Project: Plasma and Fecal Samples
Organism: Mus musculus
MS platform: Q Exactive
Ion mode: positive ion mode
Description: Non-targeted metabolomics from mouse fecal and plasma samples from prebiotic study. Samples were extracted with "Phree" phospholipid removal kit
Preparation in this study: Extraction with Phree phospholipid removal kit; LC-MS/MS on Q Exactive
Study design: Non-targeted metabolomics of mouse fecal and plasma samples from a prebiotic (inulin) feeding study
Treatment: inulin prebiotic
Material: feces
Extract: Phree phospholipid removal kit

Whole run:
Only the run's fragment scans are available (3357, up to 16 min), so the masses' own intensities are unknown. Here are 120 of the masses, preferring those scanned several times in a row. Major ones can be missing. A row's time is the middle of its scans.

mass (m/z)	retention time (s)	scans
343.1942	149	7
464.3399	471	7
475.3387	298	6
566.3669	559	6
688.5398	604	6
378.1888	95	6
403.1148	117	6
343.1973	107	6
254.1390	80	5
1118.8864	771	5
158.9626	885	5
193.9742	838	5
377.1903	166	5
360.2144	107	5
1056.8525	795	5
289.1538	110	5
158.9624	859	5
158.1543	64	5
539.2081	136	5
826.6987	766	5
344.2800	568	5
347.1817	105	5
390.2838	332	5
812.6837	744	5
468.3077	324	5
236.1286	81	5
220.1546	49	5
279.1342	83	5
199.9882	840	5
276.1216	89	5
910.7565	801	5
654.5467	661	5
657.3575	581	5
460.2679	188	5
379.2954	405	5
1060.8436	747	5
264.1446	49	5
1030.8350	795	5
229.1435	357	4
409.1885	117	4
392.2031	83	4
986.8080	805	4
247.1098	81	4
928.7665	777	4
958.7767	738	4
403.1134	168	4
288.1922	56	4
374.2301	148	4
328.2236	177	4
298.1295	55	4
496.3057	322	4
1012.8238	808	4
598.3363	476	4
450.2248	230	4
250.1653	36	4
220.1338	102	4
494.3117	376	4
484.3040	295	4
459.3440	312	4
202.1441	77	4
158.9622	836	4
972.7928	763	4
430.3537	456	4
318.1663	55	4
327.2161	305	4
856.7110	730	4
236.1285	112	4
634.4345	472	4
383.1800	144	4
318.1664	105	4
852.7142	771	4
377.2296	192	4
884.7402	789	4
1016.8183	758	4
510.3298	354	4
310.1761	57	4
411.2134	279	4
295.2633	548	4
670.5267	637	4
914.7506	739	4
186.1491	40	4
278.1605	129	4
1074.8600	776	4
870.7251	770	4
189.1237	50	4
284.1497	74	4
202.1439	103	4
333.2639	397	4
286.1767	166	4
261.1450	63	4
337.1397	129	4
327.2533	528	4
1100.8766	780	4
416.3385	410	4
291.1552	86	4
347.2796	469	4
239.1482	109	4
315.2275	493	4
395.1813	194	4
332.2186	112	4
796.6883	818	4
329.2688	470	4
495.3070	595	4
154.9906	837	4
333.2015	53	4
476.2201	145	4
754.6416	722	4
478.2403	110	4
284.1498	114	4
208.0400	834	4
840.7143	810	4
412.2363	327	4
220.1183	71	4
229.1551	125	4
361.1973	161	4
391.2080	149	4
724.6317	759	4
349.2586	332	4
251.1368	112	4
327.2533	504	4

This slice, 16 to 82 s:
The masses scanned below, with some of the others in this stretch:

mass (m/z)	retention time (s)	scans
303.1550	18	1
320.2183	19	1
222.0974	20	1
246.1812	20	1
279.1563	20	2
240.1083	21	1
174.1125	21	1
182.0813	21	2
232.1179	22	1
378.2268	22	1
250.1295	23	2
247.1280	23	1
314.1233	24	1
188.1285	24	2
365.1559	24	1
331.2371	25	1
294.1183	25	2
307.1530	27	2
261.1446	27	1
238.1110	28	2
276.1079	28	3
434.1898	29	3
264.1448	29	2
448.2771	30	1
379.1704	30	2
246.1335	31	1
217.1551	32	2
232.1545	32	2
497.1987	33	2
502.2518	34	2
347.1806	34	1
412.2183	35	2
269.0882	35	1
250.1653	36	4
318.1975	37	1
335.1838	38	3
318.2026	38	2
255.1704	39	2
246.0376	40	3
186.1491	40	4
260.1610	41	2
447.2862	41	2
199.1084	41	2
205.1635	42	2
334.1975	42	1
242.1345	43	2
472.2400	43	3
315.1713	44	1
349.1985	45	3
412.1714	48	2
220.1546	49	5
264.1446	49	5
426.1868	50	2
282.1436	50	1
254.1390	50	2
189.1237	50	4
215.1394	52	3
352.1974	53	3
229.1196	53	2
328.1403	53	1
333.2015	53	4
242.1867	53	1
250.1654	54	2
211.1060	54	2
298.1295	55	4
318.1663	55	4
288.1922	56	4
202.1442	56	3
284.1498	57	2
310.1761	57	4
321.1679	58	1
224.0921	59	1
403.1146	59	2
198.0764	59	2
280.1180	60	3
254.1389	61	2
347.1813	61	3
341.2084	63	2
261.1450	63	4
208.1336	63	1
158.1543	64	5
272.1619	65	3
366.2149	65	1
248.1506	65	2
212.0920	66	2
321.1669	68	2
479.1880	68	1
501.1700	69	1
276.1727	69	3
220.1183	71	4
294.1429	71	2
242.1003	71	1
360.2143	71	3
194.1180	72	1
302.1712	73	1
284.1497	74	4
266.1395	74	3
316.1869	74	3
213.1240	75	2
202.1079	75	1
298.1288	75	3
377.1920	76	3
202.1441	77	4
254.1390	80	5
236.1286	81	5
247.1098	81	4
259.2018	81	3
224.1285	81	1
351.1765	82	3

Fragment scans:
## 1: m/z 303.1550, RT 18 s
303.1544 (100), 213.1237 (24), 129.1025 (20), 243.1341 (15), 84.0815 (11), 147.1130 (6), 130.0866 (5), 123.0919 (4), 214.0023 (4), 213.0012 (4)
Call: Tentative composition C13H23N2O6+. Confidence 0.71.
Annotated peaks:
- m/z 84.0815 C5H10N+
- m/z 123.0919 C7H11N2+
- m/z 129.1025 C6H13N2O+
- m/z 130.0866 C6H12NO2+
- m/z 147.1130 C6H15N2O2+
- m/z 213.1237 C10H17N2O3+
- m/z 243.1341 C11H19N2O4+
- m/z 303.1544 C13H23N2O6+ (precursor)

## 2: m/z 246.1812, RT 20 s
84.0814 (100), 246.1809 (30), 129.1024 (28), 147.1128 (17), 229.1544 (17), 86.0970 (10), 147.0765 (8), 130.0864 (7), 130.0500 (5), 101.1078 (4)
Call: Ion C11H24N3O3+, likely [M+H]+ of C11H23N3O3; structure open. Confidence 0.95.
Annotated peaks:
- m/z 84.0814 C5H10N+
- m/z 86.0970 C5H12N+
- m/z 101.1078 C5H13N2+
- m/z 129.1024 C6H13N2O+
- m/z 130.0500 C5H8NO3+
- m/z 130.0864 C6H12NO2+
- m/z 147.0765 C5H11N2O3+
- m/z 147.1128 C6H15N2O2+
- m/z 229.1544 C11H21N2O3+
- m/z 246.1809 C11H24N3O3+ (precursor)

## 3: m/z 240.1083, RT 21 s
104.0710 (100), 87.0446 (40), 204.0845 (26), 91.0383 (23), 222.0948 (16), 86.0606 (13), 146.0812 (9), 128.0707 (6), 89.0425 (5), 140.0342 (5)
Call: Formula candidates: C8H18NO7+ 0.73. If C8H18NO7+: peaks explained: 146.0812 C6H12NO3+, 140.0342 C6H6NO3+, 128.0707 C6H10NO2+, 104.0710 C4H10NO2+, 91.0383 C3H7O3+, 87.0446 C4H7O2+, 86.0606 C4H8NO+.

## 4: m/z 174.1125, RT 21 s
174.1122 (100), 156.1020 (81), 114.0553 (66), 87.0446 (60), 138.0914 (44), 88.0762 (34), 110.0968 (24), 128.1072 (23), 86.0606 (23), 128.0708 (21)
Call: Ion C8H16NO3+, likely [M+H]+ of C8H15NO3; structure open. Confidence 0.87.
Annotated peaks:
- m/z 86.0606 C4H8NO+
- m/z 87.0446 C4H7O2+
- m/z 88.0762 C4H10NO+
- m/z 110.0968 C7H12N+
- m/z 114.0553 C5H8NO2+
- m/z 128.0708 C6H10NO2+
- m/z 128.1072 C7H14NO+
- m/z 138.0914 C8H12NO+
- m/z 156.1020 C8H14NO2+
- m/z 174.1122 C8H16NO3+ (precursor)

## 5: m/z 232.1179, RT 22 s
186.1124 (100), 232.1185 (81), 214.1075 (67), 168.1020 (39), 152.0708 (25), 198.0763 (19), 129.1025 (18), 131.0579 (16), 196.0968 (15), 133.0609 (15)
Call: Ion formula C10H18NO5+; adduct and structure open. Confidence 1.00.
Annotated peaks:
- m/z 152.0708 C8H10NO2+
- m/z 168.1020 C9H14NO2+
- m/z 186.1124 C9H16NO3+
- m/z 196.0968 C10H14NO3+
- m/z 198.0763 C9H12NO4+
- m/z 214.1075 C10H16NO4+
- m/z 232.1185 C10H18NO5+ (precursor)

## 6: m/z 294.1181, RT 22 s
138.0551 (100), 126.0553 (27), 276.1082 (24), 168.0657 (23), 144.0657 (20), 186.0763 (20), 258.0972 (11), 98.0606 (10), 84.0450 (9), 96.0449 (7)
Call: Ion C11H20NO8+, likely [M+H]+ of C11H19NO8; structure open. Confidence 0.99.
Annotated peaks:
- m/z 84.0450 C4H6NO+
- m/z 96.0449 C5H6NO+
- m/z 98.0606 C5H8NO+
- m/z 126.0553 C6H8NO2+
- m/z 138.0551 C7H8NO2+
- m/z 144.0657 C6H10NO3+
- m/z 168.0657 C8H10NO3+
- m/z 186.0763 C8H12NO4+
- m/z 258.0972 C11H16NO6+
- m/z 276.1082 C11H18NO7+
Ranked candidates for C11H19NO8 [M+H]+:
- N-Acetylmuramic Acid, CC(=O)NC1C(O)OC(CO)C(O)C1OC(C)C(=O)O 0.26
- CC(=O)NC1C(O)OC(CO)C(O)C1OC(=O)C(C)O 0.04
- CC(=O)N(C(=O)C(C)O)C1C(O)OC(CO)C(O)C1O (in silico) 0.03
- none of these 0.67

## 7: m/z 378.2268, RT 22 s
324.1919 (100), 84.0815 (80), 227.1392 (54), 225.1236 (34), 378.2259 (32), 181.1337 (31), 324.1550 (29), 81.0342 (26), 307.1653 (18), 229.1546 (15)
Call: By mass alone: 84.0815 C5H10N+, 81.0342 C5H5O+. Possible markers: 84.0815 (lysine or pipecolate immonium).

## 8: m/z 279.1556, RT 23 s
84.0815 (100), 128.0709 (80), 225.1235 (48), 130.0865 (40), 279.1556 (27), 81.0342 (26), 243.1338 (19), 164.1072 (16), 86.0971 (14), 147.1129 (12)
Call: Ion C11H23N2O6+, likely [M+H]+ of C11H22N2O6; structure open. Confidence 0.98.
Annotated peaks:
- m/z 81.0342 C5H5O+
- m/z 84.0815 C5H10N+
- m/z 86.0971 C5H12N+
- m/z 128.0709 C6H10NO2+
- m/z 130.0865 C6H12NO2+
- m/z 147.1129 C6H15N2O2+
- m/z 164.1072 C10H14NO+
- m/z 225.1235 C11H17N2O3+
- m/z 243.1338 C11H19N2O4+
- m/z 279.1556 C11H23N2O6+ (precursor)
Ranked candidates for C11H22N2O6 [M+H]+:
- NC(CCCCNCC(=O)C(O)C(O)CO)C(=O)O 0.40
- NC(CCCCNCC1(O)OCC(O)C1O)C(=O)O 0.23
- none of these 0.37

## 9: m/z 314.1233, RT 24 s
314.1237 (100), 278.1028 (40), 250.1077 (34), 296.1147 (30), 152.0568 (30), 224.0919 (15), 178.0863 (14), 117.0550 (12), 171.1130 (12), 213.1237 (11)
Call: Ion C14H20NO7+, likely [M+H]+ of C14H19NO7; structure open. Confidence 0.82.
Annotated peaks:
- m/z 117.0550 C5H9O3+
- m/z 178.0863 C10H12NO2+
- m/z 224.0919 C11H14NO4+
- m/z 250.1077 C13H16NO4+
- m/z 278.1028 C14H16NO5+
- m/z 296.1147 C14H18NO6+
- m/z 314.1237 C14H20NO7+ (precursor)

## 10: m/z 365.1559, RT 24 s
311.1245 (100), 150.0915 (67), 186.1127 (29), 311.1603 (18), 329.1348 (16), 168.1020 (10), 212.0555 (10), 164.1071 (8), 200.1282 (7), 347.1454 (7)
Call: Ion C14H25N2O9+, likely [M+H]+ of C14H24N2O9; structure open. Confidence 0.94.
Annotated peaks:
- m/z 150.0915 C9H12NO+
- m/z 164.1071 C10H14NO+
- m/z 168.1020 C9H14NO2+
- m/z 186.1127 C9H16NO3+
- m/z 200.1282 C10H18NO3+
- m/z 311.1245 C14H19N2O6+
- m/z 329.1348 C14H21N2O7+
- m/z 347.1454 C14H23N2O8+

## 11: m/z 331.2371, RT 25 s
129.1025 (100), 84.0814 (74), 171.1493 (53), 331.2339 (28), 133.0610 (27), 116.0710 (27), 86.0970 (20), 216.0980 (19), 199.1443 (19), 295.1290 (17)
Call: By mass alone: 116.0710 C5H10NO2+, 86.0970 C5H12N+, 84.0814 C5H10N+. Possible markers: 86.0970 (leucine or isoleucine immonium), 84.0814 (lysine or pipecolate immonium). Formula candidates: C20H31N2O2+ 0.15.

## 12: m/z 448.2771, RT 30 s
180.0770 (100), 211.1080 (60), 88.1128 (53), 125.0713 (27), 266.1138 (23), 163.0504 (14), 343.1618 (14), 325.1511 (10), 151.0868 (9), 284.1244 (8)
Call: By mass alone: 125.0713 C6H9N2O+, 88.1128 C5H14N+.

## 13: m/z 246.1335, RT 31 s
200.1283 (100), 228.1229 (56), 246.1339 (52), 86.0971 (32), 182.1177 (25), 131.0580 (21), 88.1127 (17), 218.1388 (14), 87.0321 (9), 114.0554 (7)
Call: Ion formula C11H20NO5+; adduct and structure open. Confidence 1.00.
Annotated peaks:
- m/z 86.0971 C5H12N+
- m/z 88.1127 C5H14N+
- m/z 114.0554 C5H8NO2+
- m/z 182.1177 C10H16NO2+
- m/z 200.1283 C10H18NO3+
- m/z 218.1388 C10H20NO4+
- m/z 228.1229 C11H18NO4+
- m/z 246.1339 C11H20NO5+ (precursor)

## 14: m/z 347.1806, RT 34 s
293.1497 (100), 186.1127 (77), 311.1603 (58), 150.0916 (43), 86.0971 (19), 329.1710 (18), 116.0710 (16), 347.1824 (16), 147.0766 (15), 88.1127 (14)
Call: Ion C15H27N2O7+, likely [M+H]+ of C15H26N2O7; structure open. Confidence 0.73.
Annotated peaks:
- m/z 86.0971 C5H12N+
- m/z 88.1127 C5H14N+
- m/z 116.0710 C5H10NO2+
- m/z 147.0766 C5H11N2O3+
- m/z 150.0916 C9H12NO+
- m/z 186.1127 C9H16NO3+
- m/z 293.1497 C15H21N2O4+
- m/z 311.1603 C15H23N2O5+
- m/z 329.1710 C15H25N2O6+
- m/z 347.1824 C15H27N2O7+ (precursor)

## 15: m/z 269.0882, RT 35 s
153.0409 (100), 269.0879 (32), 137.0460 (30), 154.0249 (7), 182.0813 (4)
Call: Ion C10H13N4O5+, likely [M+H]+ of C10H12N4O5; structure open. Confidence 0.92.
Annotated peaks:
- m/z 137.0460 C5H5N4O+
- m/z 153.0409 C5H5N4O2+
- m/z 154.0249 C5H4N3O3+
- m/z 182.0813 C9H12NO3+
- m/z 269.0879 C10H13N4O5+ (precursor)

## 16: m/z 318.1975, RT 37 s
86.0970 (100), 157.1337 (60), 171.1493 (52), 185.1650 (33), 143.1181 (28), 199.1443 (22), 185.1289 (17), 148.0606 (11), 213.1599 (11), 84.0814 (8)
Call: By mass alone: 86.0970 C5H12N+, 84.0814 C5H10N+. Possible markers: 86.0970 (leucine or isoleucine immonium).

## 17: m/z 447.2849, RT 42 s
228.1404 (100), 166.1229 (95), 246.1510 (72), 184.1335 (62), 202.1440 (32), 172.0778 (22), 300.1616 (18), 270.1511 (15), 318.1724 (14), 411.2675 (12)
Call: No annotation.

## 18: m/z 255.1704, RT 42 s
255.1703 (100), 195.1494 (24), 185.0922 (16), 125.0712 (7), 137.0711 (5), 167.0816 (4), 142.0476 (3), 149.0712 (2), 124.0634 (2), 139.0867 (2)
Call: Ion formula C13H23N2O3+; adduct and structure open. Confidence 0.94.
Annotated peaks:
- m/z 124.0634 C6H8N2O+•
- m/z 125.0712 C6H9N2O+
- m/z 137.0711 C7H9N2O+
- m/z 139.0867 C7H11N2O+
- m/z 167.0816 C8H11N2O2+
- m/z 185.0922 C8H13N2O3+
- m/z 195.1494 C11H19N2O+
- m/z 255.1703 C13H23N2O3+ (precursor)

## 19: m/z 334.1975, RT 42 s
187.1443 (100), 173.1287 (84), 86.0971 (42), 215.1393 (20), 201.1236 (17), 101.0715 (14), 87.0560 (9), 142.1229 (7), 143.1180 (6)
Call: Tentatively Leu-Thr-Thr, CC(C)CC(N)C(=O)NC(C(=O)NC(C(=O)O)C(C)O)C(C)O or a related isomer (C14H27N3O6, [M+H]+). Confidence 0.51.
Annotated peaks:
- m/z 86.0971 C5H12N+
- m/z 87.0560 C3H7N2O+
- m/z 101.0715 C4H9N2O+
- m/z 142.1229 C8H16NO+
- m/z 143.1180 C7H15N2O+
- m/z 173.1287 C8H17N2O2+
- m/z 187.1443 C9H19N2O2+
- m/z 201.1236 C9H17N2O3+
- m/z 215.1393 C10H19N2O3+
Ranked candidates for C14H27N3O6 [M+H]+:
- Leu-Thr-Thr, CC(C)CC(N)C(=O)NC(C(=O)NC(C(=O)O)C(C)O)C(C)O 0.28
- Ile-Thr-Thr, CCC(C)C(N)C(=O)NC(C(=O)NC(C(=O)O)C(C)O)C(C)O 0.08
- none of these 0.64

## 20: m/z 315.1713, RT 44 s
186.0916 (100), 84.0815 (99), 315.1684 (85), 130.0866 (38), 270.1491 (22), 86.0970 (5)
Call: Formula candidates: C18H23N2O3+ 0.83. The first would be C18H22N2O3 as [M+H]+. If C18H23N2O3+: assigned ions: 270.1491 C17H20NO2+, 186.0916 C12H12NO+, 130.0866 C6H12NO2+, 86.0970 C5H12N+, 84.0815 C5H10N+.

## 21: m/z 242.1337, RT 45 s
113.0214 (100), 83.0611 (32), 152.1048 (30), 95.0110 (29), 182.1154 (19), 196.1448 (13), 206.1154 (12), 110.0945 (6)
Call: Tentative composition C10H21NNaO4+. Confidence 0.86.
Annotated peaks:
- m/z 95.0110 C3H4NaO2+
- m/z 110.0945 C5H13NNa+
- m/z 113.0214 C3H6NaO3+
- m/z 152.1048 C7H15NNaO+
- m/z 182.1154 C8H17NNaO2+

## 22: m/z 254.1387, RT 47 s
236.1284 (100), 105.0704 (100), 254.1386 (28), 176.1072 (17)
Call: Ion C13H20NO4+, likely [M+H]+ of C13H19NO4; structure open. Confidence 0.98.
Annotated peaks:
- m/z 105.0704 C8H9+
- m/z 176.1072 C11H14NO+
- m/z 236.1284 C13H18NO3+
- m/z 254.1386 C13H20NO4+ (precursor)

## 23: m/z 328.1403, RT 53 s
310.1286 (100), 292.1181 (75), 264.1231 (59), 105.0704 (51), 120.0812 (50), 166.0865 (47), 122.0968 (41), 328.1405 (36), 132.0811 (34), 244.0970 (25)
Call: Tentative composition C15H22NO7+. Confidence 0.63.
Annotated peaks:
- m/z 105.0704 C8H9+
- m/z 120.0812 C8H10N+
- m/z 122.0968 C8H12N+
- m/z 132.0811 C9H10N+
- m/z 166.0865 C9H12NO2+
- m/z 244.0970 C14H14NO3+
- m/z 264.1231 C14H18NO4+
- m/z 292.1181 C15H18NO5+
- m/z 310.1286 C15H20NO6+
- m/z 328.1405 C15H22NO7+ (precursor)

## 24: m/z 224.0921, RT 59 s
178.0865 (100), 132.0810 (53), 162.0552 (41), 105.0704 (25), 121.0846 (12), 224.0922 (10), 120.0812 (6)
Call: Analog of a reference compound (O=C(O)C(Cc1ccccc1)NCC(O)CO); mass difference -16.0313, -CH4. So [M+H]+ of C11H13NO4. The scaffold is a hypothesis.
Annotated peaks:
- m/z 105.0704 C8H9+
- m/z 120.0812 C8H10N+
- m/z 132.0810 C9H10N+
- m/z 162.0552 C9H8NO2+
- m/z 178.0865 C10H12NO2+
- m/z 224.0922 C11H14NO4+ (precursor)

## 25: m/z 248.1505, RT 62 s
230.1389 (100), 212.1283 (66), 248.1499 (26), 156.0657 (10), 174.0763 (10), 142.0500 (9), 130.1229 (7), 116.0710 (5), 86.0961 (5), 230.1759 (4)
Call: Ion C11H22NO5+, likely [M+H]+ of C11H21NO5; structure open. Confidence 0.75.
Annotated peaks:
- m/z 86.0961 C5H12N+
- m/z 116.0710 C5H10NO2+
- m/z 130.1229 C7H16NO+
- m/z 174.0763 C7H12NO4+
- m/z 212.1283 C11H18NO3+
- m/z 230.1389 C11H20NO4+
- m/z 248.1499 C11H22NO5+ (precursor)

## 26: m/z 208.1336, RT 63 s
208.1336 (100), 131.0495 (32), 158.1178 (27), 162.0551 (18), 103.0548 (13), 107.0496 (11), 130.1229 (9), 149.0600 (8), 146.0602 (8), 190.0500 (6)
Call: Ion formula C12H18NO2+; adduct and structure open. Confidence 0.98.
Annotated peaks:
- m/z 103.0548 C8H7+
- m/z 107.0496 C7H7O+
- m/z 131.0495 C9H7O+
- m/z 146.0602 C9H8NO+
- m/z 149.0600 C9H9O2+
- m/z 158.1178 C8H16NO2+
- m/z 208.1336 C12H18NO2+ (precursor)

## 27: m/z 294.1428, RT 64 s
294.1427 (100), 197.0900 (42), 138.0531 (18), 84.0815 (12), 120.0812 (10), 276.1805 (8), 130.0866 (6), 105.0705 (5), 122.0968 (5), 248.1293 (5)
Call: Ion C12H21N3NaO4+, likely [M+Na]+ of C12H21N3O4; structure open. Confidence 0.97.
Annotated peaks:
- m/z 84.0815 C5H10N+
- m/z 105.0705 C8H9+
- m/z 120.0812 C8H10N+
- m/z 122.0968 C8H12N+
- m/z 130.0866 C6H12NO2+
- m/z 138.0531 C5H9NNaO2+
- m/z 197.0900 C7H14N2NaO3+
- m/z 294.1427 C12H21N3NaO4+ (precursor)
Ranked candidates for C12H21N3O4 [M+Na]+:
- Gly-Val-Pro, CC(C)C(NC(=O)CN)C(=O)N1CCCC1C(=O)O 0.44
- none of these 0.56

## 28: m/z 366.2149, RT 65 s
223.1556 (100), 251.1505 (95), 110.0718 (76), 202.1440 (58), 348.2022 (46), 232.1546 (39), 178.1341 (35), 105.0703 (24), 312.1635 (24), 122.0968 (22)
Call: By mass alone: 122.0968 C8H12N+, 105.0703 C8H9+.

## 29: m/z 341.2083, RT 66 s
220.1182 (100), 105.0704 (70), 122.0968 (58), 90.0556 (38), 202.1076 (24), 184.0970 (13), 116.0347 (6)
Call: By mass alone: 122.0968 C8H12N+, 116.0347 C4H6NO3+, 105.0704 C8H9+, 90.0556 C3H8NO2+. Formula candidates: C17H29N2O5+ 0.39.

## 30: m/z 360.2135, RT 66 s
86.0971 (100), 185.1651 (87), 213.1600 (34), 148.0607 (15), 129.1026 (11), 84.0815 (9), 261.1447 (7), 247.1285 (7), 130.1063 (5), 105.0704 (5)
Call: Ion C16H30N3O6+, likely [M+H]+ of C16H29N3O6; structure open. Confidence 1.00.
Annotated peaks:
- m/z 84.0815 C5H10N+
- m/z 86.0971 C5H12N+
- m/z 105.0704 C8H9+
- m/z 129.1026 C6H13N2O+
- m/z 148.0607 C5H10NO4+
- m/z 185.1651 C10H21N2O+
- m/z 213.1600 C11H21N2O2+
- m/z 247.1285 C10H19N2O5+
- m/z 261.1447 C11H21N2O5+
Ranked candidates for C16H29N3O6 [M+H]+:
- Leu-Val-Glu, CC(C)CC(N)C(=O)NC(C(=O)NC(CCC(=O)O)C(=O)O)C(C)C 0.18
- Ile-Val-Glu, CCC(C)C(N)C(=O)NC(C(=O)NC(CCC(=O)O)C(=O)O)C(C)C 0.09
- Val-Leu-Glu, CC(C)CC(NC(=O)C(N)C(C)C)C(=O)NC(CCC(=O)O)C(=O)O 0.04
- none of these 0.69

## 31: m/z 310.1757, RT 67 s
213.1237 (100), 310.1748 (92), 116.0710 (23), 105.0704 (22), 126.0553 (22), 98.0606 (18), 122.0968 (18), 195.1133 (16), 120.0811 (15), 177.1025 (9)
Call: By mass alone: 126.0553 C6H8NO2+, 122.0968 C8H12N+, 120.0811 C8H10N+, 116.0710 C5H10NO2+, 105.0704 C8H9+, 98.0606 C5H8NO+. Formula candidates: C15H24N3O4+ 0.25.

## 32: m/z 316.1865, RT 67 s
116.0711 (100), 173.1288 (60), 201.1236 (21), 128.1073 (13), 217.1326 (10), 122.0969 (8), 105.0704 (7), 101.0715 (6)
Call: Ion C14H26N3O5+, likely [M+H]+ of C14H25N3O5; structure open. Confidence 0.99. Class: Carboxylic acids and derivatives.
Annotated peaks:
- m/z 101.0715 C4H9N2O+
- m/z 105.0704 C8H9+
- m/z 116.0711 C5H10NO2+
- m/z 122.0969 C8H12N+
- m/z 128.1073 C7H14NO+
- m/z 173.1288 C8H17N2O2+
- m/z 201.1236 C9H17N2O3+
Ranked candidates for C14H25N3O5 [M+H]+:
- Thr-Val-Pro, CC(C)C(NC(=O)C(N)C(C)O)C(=O)N1CCCC1C(=O)O 0.29
- Val-Thr-Pro, CC(C)C(N)C(=O)NC(C(=O)N1CCCC1C(=O)O)C(C)O 0.05
- Leu-Ser-Pro, CC(C)CC(N)C(=O)NC(CO)C(=O)N1CCCC1C(=O)O 0.04
- Ser-Leu-Pro, CC(C)CC(NC(=O)C(N)CO)C(=O)N1CCCC1C(=O)O 0.04
- none of these 0.58

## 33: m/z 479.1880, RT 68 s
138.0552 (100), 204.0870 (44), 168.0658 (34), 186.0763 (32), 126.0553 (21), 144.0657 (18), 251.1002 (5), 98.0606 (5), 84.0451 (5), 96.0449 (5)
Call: Likely (NAG)(NAM)-None, CC(=O)NC1C(OC2C(CO)OC(O)C(NC(C)=O)C2OC(C)C(=O)O)OC(CO)C(O)C1O or a close isomer (C19H32N2O13, [M+H-H2O]+). Confidence 0.82. Class: Organooxygen compounds.
Annotated peaks:
- m/z 84.0451 C4H6NO+
- m/z 96.0449 C5H6NO+
- m/z 98.0606 C5H8NO+
- m/z 126.0553 C6H8NO2+
- m/z 138.0552 C7H8NO2+
- m/z 144.0657 C6H10NO3+
- m/z 168.0658 C8H10NO3+
- m/z 186.0763 C8H12NO4+
- m/z 204.0870 C8H14NO5+
Ranked candidates:
- (NAG)(NAM)-None, CC(=O)NC1C(OC2C(CO)OC(O)C(NC(C)=O)C2OC(C)C(=O)O)OC(CO)C(O)C1O as [M+H-H2O]+ 0.43
- (NAG)(anNAM)-None, CC(=O)NC1C(OC2C3COC(O3)C(NC(C)=O)C2OC(C)C(=O)O)OC(CO)C(O)C1O as [M+H]+ 0.07
- beta-MurNAc-(1->4)-GlcpNAc, CC(=O)NC1C(O)OC(CO)C(OC2OC(CO)C(O)C(OC(C)C(=O)O)C2NC(C)=O)C1O as [M+H-H2O]+ 0.07
- CC(=O)NC1C(OC(=O)C(C)OC2C(O)C(CO)OC(O)C2NC(C)=O)OC(CO)C(O)C1O as [M+H-H2O]+ 0.03
- none of these 0.40

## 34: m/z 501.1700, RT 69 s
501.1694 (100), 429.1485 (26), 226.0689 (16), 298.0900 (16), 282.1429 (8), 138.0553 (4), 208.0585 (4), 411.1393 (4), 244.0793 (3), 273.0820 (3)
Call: Likely (NAG)(anNAM)-None, CC(=O)NC1C(OC2C3COC(O3)C(NC(C)=O)C2OC(C)C(=O)O)OC(CO)C(O)C1O (C19H30N2O12, [M+Na]+). Confidence 0.75.
Annotated peaks:
- m/z 138.0553 C7H8NO2+
- m/z 208.0585 C8H11NNaO4+
- m/z 226.0689 C8H13NNaO5+
- m/z 244.0793 C8H15NNaO6+
- m/z 273.0820 C8H17O10+
- m/z 298.0900 C11H17NNaO7+
- m/z 429.1485 C16H26N2NaO10+
- m/z 501.1694 C19H30N2NaO12+ (precursor)
Ranked candidates for C19H30N2O12 [M+Na]+:
- (NAG)(anNAM)-None, CC(=O)NC1C(OC2C3COC(O3)C(NC(C)=O)C2OC(C)C(=O)O)OC(CO)C(O)C1O 0.75
- none of these 0.25

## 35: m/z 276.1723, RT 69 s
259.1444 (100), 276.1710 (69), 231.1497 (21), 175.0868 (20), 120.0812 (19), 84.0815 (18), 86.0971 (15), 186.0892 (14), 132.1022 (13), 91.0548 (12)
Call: Ion formula C15H22N3O2+; adduct and structure open. Confidence 1.00.
Annotated peaks:
- m/z 84.0815 C5H10N+
- m/z 86.0971 C5H12N+
- m/z 91.0548 C7H7+
- m/z 120.0812 C8H10N+
- m/z 132.1022 C6H14NO2+
- m/z 175.0868 C10H11N2O+
- m/z 231.1497 C14H19N2O+
- m/z 259.1444 C15H19N2O2+
- m/z 276.1710 C15H22N3O2+ (precursor)
Ranked candidates for C15H21N3O2 [M+H]+:
- 3-(4-aminobutyl)-6-benzylpiperazine-2,5-dione, NCCCCC1NC(=O)C(Cc2ccccc2)NC1=O 0.41
- none of these 0.59

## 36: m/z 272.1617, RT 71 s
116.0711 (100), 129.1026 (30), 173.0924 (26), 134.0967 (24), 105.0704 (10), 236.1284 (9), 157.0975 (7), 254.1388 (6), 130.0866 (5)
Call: Tentative composition C12H22N3O4+. Confidence 0.79.
Annotated peaks:
- m/z 105.0704 C8H9+
- m/z 116.0711 C5H10NO2+
- m/z 129.1026 C6H13N2O+
- m/z 130.0866 C6H12NO2+
- m/z 134.0967 C9H12N+
- m/z 157.0975 C7H13N2O2+
- m/z 173.0924 C7H13N2O3+

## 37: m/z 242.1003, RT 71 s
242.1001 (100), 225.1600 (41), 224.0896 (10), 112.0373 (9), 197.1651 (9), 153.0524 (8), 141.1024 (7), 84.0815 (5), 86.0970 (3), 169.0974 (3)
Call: Ion formula C9H17NNaO5+; adduct and structure open.

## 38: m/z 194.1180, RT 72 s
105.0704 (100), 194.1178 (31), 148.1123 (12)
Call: Ion C11H16NO2+, likely [M+H]+ of C11H15NO2; structure open. Confidence 0.91.
Annotated peaks:
- m/z 105.0704 C8H9+
- m/z 148.1123 C10H14N+
- m/z 194.1178 C11H16NO2+ (precursor)

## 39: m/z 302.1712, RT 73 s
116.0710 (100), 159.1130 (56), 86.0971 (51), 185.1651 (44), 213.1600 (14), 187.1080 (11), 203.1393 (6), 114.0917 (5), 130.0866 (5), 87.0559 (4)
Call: Ion C13H24N3O5+, likely [M+H]+ of C13H23N3O5; structure open. Confidence 0.99.
Annotated peaks:
- m/z 86.0971 C5H12N+
- m/z 87.0559 C3H7N2O+
- m/z 114.0917 C6H12NO+
- m/z 116.0710 C5H10NO2+
- m/z 130.0866 C6H12NO2+
- m/z 159.1130 C7H15N2O2+
- m/z 185.1651 C10H21N2O+
- m/z 187.1080 C8H15N2O3+
- m/z 203.1393 C9H19N2O3+
- m/z 213.1600 C11H21N2O2+

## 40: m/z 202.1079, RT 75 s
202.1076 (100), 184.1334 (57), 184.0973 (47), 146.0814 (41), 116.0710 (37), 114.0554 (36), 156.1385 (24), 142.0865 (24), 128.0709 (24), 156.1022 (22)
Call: Ion formula C9H16NO4+; adduct and structure open. Confidence 1.00.
Annotated peaks:
- m/z 114.0554 C5H8NO2+
- m/z 116.0710 C5H10NO2+
- m/z 128.0709 C6H10NO2+
- m/z 142.0865 C7H12NO2+
- m/z 146.0814 C6H12NO3+
- m/z 156.1022 C8H14NO2+
- m/z 184.0973 C9H14NO3+
- m/z 202.1076 C9H16NO4+ (precursor)

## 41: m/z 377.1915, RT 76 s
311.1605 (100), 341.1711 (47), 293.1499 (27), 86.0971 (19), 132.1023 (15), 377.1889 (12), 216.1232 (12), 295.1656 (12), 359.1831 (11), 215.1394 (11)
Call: Tentative composition C16H29N2O8+. Confidence 0.81.
Annotated peaks:
- m/z 86.0971 C5H12N+
- m/z 132.1023 C6H14NO2+
- m/z 215.1394 C10H19N2O3+
- m/z 216.1232 C10H18NO4+
- m/z 293.1499 C15H21N2O4+
- m/z 295.1656 C15H23N2O4+
- m/z 311.1605 C15H23N2O5+
- m/z 341.1711 C16H25N2O6+
- m/z 359.1831 C16H27N2O7+
- m/z 377.1889 C16H29N2O8+ (precursor)

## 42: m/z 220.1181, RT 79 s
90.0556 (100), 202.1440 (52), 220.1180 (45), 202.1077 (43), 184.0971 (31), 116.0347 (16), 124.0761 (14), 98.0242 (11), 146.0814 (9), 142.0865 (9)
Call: Likely pantothenic acid, CC(C)(CO)C(O)C(=O)NCCC(=O)O (C9H17NO5, [M+H]+). Confidence 0.85.
Annotated peaks:
- m/z 90.0556 C3H8NO2+
- m/z 98.0242 C4H4NO2+
- m/z 116.0347 C4H6NO3+ (*C(=O)NCCC(=O)O)
- m/z 124.0761 C7H10NO+
- m/z 142.0865 C7H12NO2+
- m/z 146.0814 C6H12NO3+ (*NC(=O)C(O)C(C)(C)CO)
- m/z 184.0971 C9H14NO3+
- m/z 202.1077 C9H16NO4+
- m/z 220.1180 C9H18NO5+ (precursor)
Ranked candidates for C9H17NO5 [M+H]+:
- pantothenic acid, CC(C)(CO)C(O)C(=O)NCCC(=O)O 0.85
- none of these 0.15

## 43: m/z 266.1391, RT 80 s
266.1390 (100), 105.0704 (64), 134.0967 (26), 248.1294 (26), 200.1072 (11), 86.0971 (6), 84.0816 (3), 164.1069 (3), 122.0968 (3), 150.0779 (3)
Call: Ion formula C14H20NO4+; adduct and structure open. Confidence 1.00.
Annotated peaks:
- m/z 84.0816 C5H10N+
- m/z 86.0971 C5H12N+
- m/z 105.0704 C8H9+
- m/z 122.0968 C8H12N+
- m/z 134.0967 C9H12N+
- m/z 164.1069 C10H14NO+
- m/z 200.1072 C13H14NO+
- m/z 248.1294 C14H18NO3+
- m/z 266.1390 C14H20NO4+ (precursor)

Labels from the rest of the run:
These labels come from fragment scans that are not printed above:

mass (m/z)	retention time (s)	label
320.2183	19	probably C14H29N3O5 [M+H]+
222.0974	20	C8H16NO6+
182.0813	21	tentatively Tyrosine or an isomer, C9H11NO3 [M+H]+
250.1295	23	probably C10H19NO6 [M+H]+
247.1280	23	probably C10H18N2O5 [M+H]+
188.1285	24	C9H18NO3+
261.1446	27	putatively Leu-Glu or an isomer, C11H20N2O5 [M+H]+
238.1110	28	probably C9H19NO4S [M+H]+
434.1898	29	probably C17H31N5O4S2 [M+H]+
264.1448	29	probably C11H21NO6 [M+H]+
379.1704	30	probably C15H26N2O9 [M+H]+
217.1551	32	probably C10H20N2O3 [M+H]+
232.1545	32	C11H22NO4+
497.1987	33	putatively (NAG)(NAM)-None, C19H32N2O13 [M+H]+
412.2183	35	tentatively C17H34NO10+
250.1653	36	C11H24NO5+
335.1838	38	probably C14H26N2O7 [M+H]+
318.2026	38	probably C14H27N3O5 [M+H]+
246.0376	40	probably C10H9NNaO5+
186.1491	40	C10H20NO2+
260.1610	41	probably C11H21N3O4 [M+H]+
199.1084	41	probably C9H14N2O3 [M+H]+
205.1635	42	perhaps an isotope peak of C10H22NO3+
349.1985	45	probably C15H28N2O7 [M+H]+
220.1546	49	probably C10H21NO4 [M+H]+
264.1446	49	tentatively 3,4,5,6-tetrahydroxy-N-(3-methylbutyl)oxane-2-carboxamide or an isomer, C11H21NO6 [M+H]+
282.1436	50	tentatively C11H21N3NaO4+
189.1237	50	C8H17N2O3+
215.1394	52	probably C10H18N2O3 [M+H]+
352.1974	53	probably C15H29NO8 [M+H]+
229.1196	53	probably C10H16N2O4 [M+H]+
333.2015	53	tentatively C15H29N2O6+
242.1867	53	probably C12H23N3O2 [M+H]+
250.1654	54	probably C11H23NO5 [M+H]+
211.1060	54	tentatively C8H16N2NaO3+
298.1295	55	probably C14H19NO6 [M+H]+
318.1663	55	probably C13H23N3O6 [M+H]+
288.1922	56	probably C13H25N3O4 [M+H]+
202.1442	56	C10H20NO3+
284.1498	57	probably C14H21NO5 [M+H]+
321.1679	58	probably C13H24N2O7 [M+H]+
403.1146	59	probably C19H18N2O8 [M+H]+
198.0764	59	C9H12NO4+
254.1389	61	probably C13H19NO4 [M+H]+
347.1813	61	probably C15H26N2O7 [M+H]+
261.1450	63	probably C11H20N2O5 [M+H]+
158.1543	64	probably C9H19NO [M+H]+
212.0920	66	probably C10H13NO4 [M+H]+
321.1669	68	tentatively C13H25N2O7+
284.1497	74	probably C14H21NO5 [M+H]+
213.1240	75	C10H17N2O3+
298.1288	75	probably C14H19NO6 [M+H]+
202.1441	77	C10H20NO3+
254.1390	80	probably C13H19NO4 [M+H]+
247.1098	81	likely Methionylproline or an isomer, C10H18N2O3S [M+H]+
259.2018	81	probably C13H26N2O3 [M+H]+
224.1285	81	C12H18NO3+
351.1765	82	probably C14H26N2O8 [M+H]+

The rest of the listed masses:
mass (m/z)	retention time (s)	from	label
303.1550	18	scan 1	tentatively C13H23N2O6+
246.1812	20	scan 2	probably C11H23N3O3 [M+H]+
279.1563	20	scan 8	probably C11H22N2O6 [M+H]+
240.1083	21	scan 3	not assigned
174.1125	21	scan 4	probably C8H15NO3 [M+H]+
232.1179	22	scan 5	C10H18NO5+
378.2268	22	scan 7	not assigned
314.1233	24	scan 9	probably C14H19NO7 [M+H]+
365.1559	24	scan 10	probably C14H24N2O9 [M+H]+
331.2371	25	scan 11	not assigned
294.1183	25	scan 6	probably C11H19NO8 [M+H]+
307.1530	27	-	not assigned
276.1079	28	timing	probably [M+H-H2O]+ of the molecule that gives 294.1183 (C11H19NO8)
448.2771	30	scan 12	not assigned
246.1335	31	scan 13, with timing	probably [M+H-H2O]+ of the molecule that gives 264.1448 (C11H21NO6)
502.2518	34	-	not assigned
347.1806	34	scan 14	probably C15H26N2O7 [M+H]+
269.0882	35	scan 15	probably C10H12N4O5 [M+H]+
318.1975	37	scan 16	not assigned
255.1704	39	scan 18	C13H23N2O3+
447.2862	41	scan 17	not assigned
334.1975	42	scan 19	tentatively Leu-Thr-Thr or an isomer, C14H27N3O6 [M+H]+
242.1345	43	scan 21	tentatively C10H21NNaO4+
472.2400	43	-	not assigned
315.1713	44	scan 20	not assigned
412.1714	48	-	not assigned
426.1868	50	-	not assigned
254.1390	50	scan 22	probably C13H19NO4 [M+H]+
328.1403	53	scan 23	tentatively C15H22NO7+
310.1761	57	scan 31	not assigned
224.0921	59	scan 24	probably C11H13NO4 [M+H]+
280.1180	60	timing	probably [M+H-H2O]+ of the molecule that gives 298.1295 (C14H19NO6)
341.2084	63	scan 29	not assigned
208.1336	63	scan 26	C12H18NO2+
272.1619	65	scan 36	tentatively C12H22N3O4+
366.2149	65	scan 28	not assigned
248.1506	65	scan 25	probably C11H21NO5 [M+H]+
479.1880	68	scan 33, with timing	likely (NAG)(NAM)-None or an isomer, C19H32N2O13 [M+H-H2O]+, though it may just be [M+H]+ of the molecule that gives 501.1700 (likely (NAG)(anNAM)-None)
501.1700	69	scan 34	likely (NAG)(anNAM)-None, C19H30N2O12 [M+Na]+
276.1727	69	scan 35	C15H22N3O2+
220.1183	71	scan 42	likely pantothenic acid, C9H17NO5 [M+H]+
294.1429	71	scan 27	probably C12H21N3O4 [M+Na]+
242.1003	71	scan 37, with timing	probably [M+Na]+ of the molecule that gives 220.1183 (likely pantothenic acid)
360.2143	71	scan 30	probably C16H29N3O6 [M+H]+
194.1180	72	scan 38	probably C11H15NO2 [M+H]+
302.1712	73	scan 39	probably C13H23N3O5 [M+H]+
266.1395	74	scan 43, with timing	probably [M+H-H2O]+ of the molecule that gives 284.1497 (C14H21NO5)
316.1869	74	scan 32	probably C14H25N3O5 [M+H]+
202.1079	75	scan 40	C9H16NO4+
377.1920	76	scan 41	tentatively C16H29N2O8+
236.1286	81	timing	probably [M+H-H2O]+ of the molecule that gives 254.1390 (C13H19NO4)

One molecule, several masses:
- At 25 s, 2 masses probably come from one molecule, C11H19NO8: 294.1183 [M+H]+ and 276.1079 [M+H-H2O]+.
- At 29 s, 2 masses probably come from one molecule, C11H21NO6: 264.1448 [M+H]+ and 246.1335 [M+H-H2O]+.
- At 55 s, 2 masses probably come from one molecule, C14H19NO6: 298.1295 [M+H]+ and 280.1180 [M+H-H2O]+.
- At 71 s, 2 masses probably come from one molecule, likely pantothenic acid (C9H17NO5): 220.1183 [M+H]+ and 242.1003 [M+Na]+.
- At 74 s, 2 masses probably come from one molecule, C14H21NO5: 284.1497 [M+H]+ and 266.1395 [M+H-H2O]+.
- At 80 s, 2 masses probably come from one molecule, C13H19NO4: 254.1390 [M+H]+ and 236.1286 [M+H-H2O]+.